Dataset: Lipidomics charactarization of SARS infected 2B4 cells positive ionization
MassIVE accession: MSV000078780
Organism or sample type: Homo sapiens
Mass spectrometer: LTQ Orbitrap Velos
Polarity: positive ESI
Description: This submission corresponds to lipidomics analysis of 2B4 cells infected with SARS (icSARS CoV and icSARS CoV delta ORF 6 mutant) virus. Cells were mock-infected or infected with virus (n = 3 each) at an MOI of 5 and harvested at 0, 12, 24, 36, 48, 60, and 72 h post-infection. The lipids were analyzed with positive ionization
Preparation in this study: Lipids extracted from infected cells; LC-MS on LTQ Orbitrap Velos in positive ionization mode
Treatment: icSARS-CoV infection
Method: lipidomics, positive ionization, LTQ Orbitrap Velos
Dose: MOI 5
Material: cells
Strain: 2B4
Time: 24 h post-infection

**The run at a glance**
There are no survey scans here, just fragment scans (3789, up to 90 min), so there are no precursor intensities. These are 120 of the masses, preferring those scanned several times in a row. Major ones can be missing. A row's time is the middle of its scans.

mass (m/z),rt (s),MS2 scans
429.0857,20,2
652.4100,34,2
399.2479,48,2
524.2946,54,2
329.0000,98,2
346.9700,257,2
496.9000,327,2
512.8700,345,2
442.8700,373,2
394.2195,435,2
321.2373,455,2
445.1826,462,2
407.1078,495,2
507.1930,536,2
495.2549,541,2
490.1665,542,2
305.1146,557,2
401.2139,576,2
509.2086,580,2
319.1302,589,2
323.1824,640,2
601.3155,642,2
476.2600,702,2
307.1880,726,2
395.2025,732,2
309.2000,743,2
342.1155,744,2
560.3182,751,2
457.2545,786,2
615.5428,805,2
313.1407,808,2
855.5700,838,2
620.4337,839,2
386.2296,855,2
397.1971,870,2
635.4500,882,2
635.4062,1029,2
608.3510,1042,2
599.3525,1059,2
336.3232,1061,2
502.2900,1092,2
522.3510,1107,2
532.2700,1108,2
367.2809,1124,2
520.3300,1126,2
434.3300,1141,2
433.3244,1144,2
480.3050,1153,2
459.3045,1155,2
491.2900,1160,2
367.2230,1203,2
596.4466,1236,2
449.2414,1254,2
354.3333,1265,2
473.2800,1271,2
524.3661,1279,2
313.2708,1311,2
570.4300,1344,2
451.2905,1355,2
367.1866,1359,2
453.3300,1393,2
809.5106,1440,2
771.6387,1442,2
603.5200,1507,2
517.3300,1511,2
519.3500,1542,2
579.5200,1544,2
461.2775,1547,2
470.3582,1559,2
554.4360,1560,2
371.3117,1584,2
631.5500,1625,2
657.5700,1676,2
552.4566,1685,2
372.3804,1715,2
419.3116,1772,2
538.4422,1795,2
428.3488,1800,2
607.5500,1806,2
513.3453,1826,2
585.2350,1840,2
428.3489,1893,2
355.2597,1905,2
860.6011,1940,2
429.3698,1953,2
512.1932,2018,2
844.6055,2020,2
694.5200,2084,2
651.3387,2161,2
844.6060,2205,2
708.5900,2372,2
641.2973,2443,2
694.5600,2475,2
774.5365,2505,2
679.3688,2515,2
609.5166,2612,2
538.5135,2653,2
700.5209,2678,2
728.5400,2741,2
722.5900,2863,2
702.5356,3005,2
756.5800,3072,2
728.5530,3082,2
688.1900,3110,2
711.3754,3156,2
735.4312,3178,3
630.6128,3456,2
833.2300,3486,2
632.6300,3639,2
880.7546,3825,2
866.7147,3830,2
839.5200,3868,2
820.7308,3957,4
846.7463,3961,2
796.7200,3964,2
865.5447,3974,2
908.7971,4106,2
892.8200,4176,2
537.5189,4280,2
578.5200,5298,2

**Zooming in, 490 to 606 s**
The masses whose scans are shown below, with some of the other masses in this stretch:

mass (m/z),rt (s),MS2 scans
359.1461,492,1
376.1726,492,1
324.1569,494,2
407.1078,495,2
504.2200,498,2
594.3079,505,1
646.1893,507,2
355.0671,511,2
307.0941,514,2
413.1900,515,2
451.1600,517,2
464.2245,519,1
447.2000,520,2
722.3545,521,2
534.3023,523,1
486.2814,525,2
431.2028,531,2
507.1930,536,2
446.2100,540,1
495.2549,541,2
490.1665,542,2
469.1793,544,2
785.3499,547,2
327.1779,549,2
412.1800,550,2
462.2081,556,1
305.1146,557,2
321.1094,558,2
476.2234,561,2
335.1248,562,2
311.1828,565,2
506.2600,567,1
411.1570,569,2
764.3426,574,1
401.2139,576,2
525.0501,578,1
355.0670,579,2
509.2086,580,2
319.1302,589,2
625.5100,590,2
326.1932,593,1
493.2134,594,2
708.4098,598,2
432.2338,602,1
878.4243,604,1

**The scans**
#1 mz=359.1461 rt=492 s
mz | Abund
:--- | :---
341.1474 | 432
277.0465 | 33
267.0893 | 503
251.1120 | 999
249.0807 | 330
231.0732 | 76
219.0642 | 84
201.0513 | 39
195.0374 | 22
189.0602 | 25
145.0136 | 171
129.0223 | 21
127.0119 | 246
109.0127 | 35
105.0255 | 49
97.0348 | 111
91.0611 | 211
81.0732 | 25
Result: Tentative composition C20H23O6+. This scan alone may not settle the call. Much of the strong signal is not assigned to this ion.

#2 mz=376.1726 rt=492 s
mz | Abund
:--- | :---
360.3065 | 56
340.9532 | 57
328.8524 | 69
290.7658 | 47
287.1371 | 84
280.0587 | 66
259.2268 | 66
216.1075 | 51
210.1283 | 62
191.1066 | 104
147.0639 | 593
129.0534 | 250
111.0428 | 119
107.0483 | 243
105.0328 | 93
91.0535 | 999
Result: Likely formula C20H22O6 ([M+NH4]+, ion C20H26NO6+). Confidence 0.82.
Candidates for C20H22O6 [M+NH4]+, with the chance of each: OCC(O)C1OC(c2ccccc2)OC2COC(c3ccccc3)OC21: 0.13; OC1COC(c2ccccc2)OC1C(O)C1COC(c2ccccc2)O1: 0.08; OCC1OC(c2ccccc2)OC2C(CO)OC(c3ccccc3)OC12: 0.08; OC(C1COC(c2ccccc2)O1)C(O)C1COC(c2ccccc2)O1: 0.07; OC1COC(c2ccccc2)OC(C2COC(c3ccccc3)O2)C1O: 0.05; not listed: 0.59
Peaks: m/z 147.0639 C6H11O4+; m/z 129.0534 C6H9O3+; m/z 111.0428 C6H7O2+; m/z 107.0483 C7H7O+; m/z 105.0328 C7H5O+; m/z 91.0535 C7H7+

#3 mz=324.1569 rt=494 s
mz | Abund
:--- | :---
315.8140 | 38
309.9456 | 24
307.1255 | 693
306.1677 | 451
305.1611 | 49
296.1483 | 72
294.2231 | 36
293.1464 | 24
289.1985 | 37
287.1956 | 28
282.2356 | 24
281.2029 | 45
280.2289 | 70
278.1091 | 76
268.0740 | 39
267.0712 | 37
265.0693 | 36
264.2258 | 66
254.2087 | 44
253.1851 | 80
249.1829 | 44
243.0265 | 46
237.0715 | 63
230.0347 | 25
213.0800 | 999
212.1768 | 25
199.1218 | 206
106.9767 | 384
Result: Tentative composition C20H22NO3+. This scan alone may not settle the call. Much of the strong signal is not assigned to this ion.

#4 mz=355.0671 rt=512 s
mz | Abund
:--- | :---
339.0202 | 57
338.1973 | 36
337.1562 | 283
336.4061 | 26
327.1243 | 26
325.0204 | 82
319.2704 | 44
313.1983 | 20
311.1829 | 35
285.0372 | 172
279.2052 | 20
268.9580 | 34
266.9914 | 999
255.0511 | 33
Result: Reads as siloxane background ion. This scan alone may not settle the call. Confidence 0.93.

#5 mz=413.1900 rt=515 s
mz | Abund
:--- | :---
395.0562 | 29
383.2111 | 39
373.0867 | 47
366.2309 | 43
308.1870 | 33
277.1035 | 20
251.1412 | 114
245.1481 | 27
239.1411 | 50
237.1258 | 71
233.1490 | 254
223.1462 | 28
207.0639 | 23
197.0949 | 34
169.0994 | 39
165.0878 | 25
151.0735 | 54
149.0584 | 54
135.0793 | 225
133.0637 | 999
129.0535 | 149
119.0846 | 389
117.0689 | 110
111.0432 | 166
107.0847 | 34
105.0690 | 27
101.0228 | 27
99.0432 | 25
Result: Formula candidates: C22H30NaO6+, score 0.22. By mass alone: 135.0793 C9H11O+, 129.0535 C6H9O3+, 119.0846 C9H11+, 117.0689 C9H9+, 111.0432 C6H7O2+.

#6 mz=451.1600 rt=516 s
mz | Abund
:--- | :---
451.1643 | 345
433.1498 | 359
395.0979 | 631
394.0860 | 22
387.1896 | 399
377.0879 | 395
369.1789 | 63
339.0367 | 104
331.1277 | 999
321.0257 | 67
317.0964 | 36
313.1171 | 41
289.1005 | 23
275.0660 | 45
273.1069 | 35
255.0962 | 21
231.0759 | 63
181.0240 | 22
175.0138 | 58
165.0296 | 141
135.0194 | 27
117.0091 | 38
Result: Formula candidates: C21H28N2O7P+, score 0.30. Mass differences fit H2O to 433.1498, C4H8 to 395.0979.

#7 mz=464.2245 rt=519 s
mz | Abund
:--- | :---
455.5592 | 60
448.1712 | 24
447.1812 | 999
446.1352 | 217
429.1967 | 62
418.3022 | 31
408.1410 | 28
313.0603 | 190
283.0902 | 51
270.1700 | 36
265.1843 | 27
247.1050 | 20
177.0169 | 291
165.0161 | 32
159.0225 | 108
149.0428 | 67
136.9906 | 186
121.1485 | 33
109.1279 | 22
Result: Tentative composition C24H34NO8+. This scan alone may not settle the call. Much of the strong signal is not assigned to this ion.

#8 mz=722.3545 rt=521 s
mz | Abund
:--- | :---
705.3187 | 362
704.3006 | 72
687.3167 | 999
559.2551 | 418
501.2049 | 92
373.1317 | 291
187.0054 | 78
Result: Likely formula C33H52O16 ([M+NH4]+, ion C33H56NO16+). This scan alone may not settle the call. Confidence 0.77.
Peaks: m/z 687.3167 C33H51O15+ loss of H2O + NH3; m/z 559.2551 C23H43O15+; m/z 373.1317 C13H25O12+

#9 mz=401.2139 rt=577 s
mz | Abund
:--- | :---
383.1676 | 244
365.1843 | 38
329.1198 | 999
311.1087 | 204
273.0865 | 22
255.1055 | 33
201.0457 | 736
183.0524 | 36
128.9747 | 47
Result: Ion formula C20H33O8+; adduct and structure open. This scan alone may not settle the call. Much of the strong signal is not assigned to this ion.

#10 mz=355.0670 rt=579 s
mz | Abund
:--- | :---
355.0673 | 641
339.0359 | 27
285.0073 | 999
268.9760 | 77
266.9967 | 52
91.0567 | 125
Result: Reads as siloxane background ion. Confidence 0.95.

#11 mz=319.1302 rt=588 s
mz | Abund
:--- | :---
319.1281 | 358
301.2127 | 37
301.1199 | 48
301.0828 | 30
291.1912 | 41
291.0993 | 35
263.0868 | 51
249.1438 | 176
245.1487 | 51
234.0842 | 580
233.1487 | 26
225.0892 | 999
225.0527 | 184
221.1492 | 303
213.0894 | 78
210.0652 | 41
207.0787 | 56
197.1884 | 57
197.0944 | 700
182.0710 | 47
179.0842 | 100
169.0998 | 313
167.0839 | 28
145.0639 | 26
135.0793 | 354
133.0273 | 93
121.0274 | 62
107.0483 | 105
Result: Likely formula C21H18O3 ([M+H]+, ion C21H19O3+). Confidence 0.77.
Peaks: m/z 319.1281 C21H19O3+ precursor; m/z 301.1199 C21H17O2+ loss of H2O; m/z 225.0892 C15H13O2+ loss of C6H6O; m/z 225.0527 C14H9O3+ loss of C7H10; m/z 213.0894 C14H13O2+; m/z 207.0787 C15H11O+; m/z 197.0944 C14H13O+; m/z 179.0842 C14H11+; m/z 169.0998 C13H13+; m/z 135.0793 C9H11O+; m/z 133.0273 C8H5O2+; m/z 121.0274 C7H5O2+; m/z 107.0483 C7H7O+

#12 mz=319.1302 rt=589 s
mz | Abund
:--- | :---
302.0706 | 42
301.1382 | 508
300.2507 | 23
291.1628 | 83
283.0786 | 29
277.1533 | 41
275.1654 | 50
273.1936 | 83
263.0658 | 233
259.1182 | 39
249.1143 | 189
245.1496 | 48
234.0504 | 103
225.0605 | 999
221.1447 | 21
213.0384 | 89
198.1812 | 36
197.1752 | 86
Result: Tentative composition C21H19O3+. This scan alone may not settle the call. Much of the strong signal is not assigned to this ion.

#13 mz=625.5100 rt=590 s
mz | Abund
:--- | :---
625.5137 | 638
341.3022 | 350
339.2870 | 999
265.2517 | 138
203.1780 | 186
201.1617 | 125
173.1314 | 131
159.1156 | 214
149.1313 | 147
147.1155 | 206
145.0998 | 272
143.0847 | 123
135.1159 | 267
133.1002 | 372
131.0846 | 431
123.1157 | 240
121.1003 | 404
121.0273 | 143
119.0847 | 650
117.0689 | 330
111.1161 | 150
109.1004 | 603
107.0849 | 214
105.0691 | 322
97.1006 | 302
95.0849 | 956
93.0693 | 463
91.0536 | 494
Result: Tentative composition C39H70NaO4+. This ion alone may not settle the call. Confidence 0.68.
Peaks: m/z 625.5137 C39H70NaO4+ precursor; m/z 341.3022 C21H41O3+; m/z 339.2870 C21H39O3+; m/z 203.1780 C15H23+; m/z 201.1617 C15H21+; m/z 173.1314 C13H17+; m/z 159.1156 C12H15+; m/z 149.1313 C11H17+; m/z 147.1155 C11H15+; m/z 145.0998 C11H13+; m/z 143.0847 C11H11+; m/z 135.1159 C10H15+; m/z 133.1002 C10H13+; m/z 131.0846 C10H11+; m/z 123.1157 C9H15+; m/z 121.1003 C9H13+; m/z 121.0273 C7H5O2+; m/z 119.0847 C9H11+; m/z 117.0689 C9H9+; m/z 111.1161 C8H15+; m/z 109.1004 C8H13+; m/z 107.0849 C8H11+; m/z 105.0691 C8H9+; m/z 97.1006 C7H13+; m/z 95.0849 C7H11+; m/z 93.0693 C7H9+; m/z 91.0536 C7H7+

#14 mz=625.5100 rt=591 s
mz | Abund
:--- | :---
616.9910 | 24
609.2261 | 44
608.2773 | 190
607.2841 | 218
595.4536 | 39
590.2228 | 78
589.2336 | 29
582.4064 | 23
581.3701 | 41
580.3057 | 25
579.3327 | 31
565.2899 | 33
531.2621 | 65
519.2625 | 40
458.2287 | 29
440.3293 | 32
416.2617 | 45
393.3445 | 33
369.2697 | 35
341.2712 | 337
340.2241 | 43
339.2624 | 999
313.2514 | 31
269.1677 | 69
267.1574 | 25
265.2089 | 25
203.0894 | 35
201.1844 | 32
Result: Tentative composition C39H70NaO4+. This ion alone may not settle the call. Confidence 0.87.
Peaks: m/z 339.2624 C22H36NaO+

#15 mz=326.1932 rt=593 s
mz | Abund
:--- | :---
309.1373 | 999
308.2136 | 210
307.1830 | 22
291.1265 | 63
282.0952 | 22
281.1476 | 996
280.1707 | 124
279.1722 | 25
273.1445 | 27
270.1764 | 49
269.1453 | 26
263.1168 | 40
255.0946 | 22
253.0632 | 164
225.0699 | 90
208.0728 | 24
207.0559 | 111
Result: Ion formula C17H28NO5+; adduct and structure open. This scan alone may not settle the call. Much of the strong signal is not assigned to this ion.

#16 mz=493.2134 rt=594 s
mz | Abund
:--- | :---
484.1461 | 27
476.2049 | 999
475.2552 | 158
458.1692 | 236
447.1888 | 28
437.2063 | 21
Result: Tentative composition C24H33N2O9+. This scan alone may not settle the call. Much of the strong signal is not assigned to this ion.

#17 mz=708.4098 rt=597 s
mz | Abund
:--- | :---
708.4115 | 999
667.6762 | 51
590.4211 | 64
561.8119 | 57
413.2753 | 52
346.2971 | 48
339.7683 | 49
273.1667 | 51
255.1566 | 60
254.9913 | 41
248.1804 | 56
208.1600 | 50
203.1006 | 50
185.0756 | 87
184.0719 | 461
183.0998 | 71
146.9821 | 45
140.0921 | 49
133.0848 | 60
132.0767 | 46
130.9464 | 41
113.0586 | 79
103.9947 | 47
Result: By mass alone: 140.0921 C5H10N5+, 133.0848 C6H13O3+, 113.0586 C6H9O2+.

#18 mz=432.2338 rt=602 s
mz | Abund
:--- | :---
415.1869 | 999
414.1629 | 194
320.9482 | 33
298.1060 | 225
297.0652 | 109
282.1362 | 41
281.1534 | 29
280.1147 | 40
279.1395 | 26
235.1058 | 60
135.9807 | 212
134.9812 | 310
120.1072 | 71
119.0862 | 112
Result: Tentative composition C24H34NO6+. This scan alone may not settle the call. Much of the strong signal is not assigned to this ion.

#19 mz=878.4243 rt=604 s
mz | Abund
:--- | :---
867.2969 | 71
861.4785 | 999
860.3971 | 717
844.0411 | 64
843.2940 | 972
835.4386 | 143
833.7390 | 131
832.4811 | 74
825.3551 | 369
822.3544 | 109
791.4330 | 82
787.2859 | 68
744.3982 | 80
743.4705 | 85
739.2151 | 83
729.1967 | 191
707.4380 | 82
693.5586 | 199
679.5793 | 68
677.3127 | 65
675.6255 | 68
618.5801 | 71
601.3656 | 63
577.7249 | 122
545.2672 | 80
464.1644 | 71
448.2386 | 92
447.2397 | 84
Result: Tentative composition C48H64NO14+. This ion alone may not settle the call. Much of the strong signal is not assigned to this ion.

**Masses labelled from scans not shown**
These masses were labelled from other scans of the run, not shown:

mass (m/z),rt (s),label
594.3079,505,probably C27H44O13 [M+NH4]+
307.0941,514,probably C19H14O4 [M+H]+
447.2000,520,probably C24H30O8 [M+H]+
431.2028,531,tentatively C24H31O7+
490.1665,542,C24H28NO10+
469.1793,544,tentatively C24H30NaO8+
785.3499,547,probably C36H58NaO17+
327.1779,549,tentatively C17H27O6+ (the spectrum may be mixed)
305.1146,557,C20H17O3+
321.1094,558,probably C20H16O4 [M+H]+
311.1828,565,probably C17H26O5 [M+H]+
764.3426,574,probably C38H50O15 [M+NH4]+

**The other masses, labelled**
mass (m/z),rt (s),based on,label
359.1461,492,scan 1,tentatively C20H23O6+ (the spectrum may be mixed)
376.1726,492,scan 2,probably C20H22O6 [M+NH4]+
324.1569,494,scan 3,tentatively C20H22NO3+ (the spectrum may be mixed)
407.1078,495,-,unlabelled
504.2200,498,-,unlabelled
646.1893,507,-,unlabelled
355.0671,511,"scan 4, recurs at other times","probably a siloxane background ion (perhaps background, or a peak's tail)"
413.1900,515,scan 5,unlabelled
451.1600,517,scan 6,unlabelled
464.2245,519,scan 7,tentatively C24H34NO8+ (the spectrum may be mixed)
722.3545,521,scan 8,probably C33H52O16 [M+NH4]+
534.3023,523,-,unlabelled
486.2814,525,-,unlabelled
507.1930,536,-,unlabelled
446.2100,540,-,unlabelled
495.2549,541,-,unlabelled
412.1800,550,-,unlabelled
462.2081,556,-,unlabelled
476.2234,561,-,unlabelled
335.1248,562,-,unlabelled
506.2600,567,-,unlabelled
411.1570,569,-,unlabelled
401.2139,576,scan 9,probably C20H33O8+ (the spectrum may be mixed)
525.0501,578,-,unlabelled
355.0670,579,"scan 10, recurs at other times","probably a siloxane background ion (perhaps background, or a peak's tail)"
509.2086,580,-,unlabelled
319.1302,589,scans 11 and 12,probably C21H18O3 [M+H]+
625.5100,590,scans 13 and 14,tentatively C39H70NaO4+
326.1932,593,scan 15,probably C17H28NO5+ (the spectrum may be mixed)
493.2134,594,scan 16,tentatively C24H33N2O9+ (the spectrum may be mixed)
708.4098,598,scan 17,unlabelled
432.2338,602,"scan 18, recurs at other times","tentatively C24H34NO6+ (the spectrum may be mixed) (perhaps background, or a peak's tail)"
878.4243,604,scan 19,tentatively C48H64NO14+ (the spectrum may be mixed)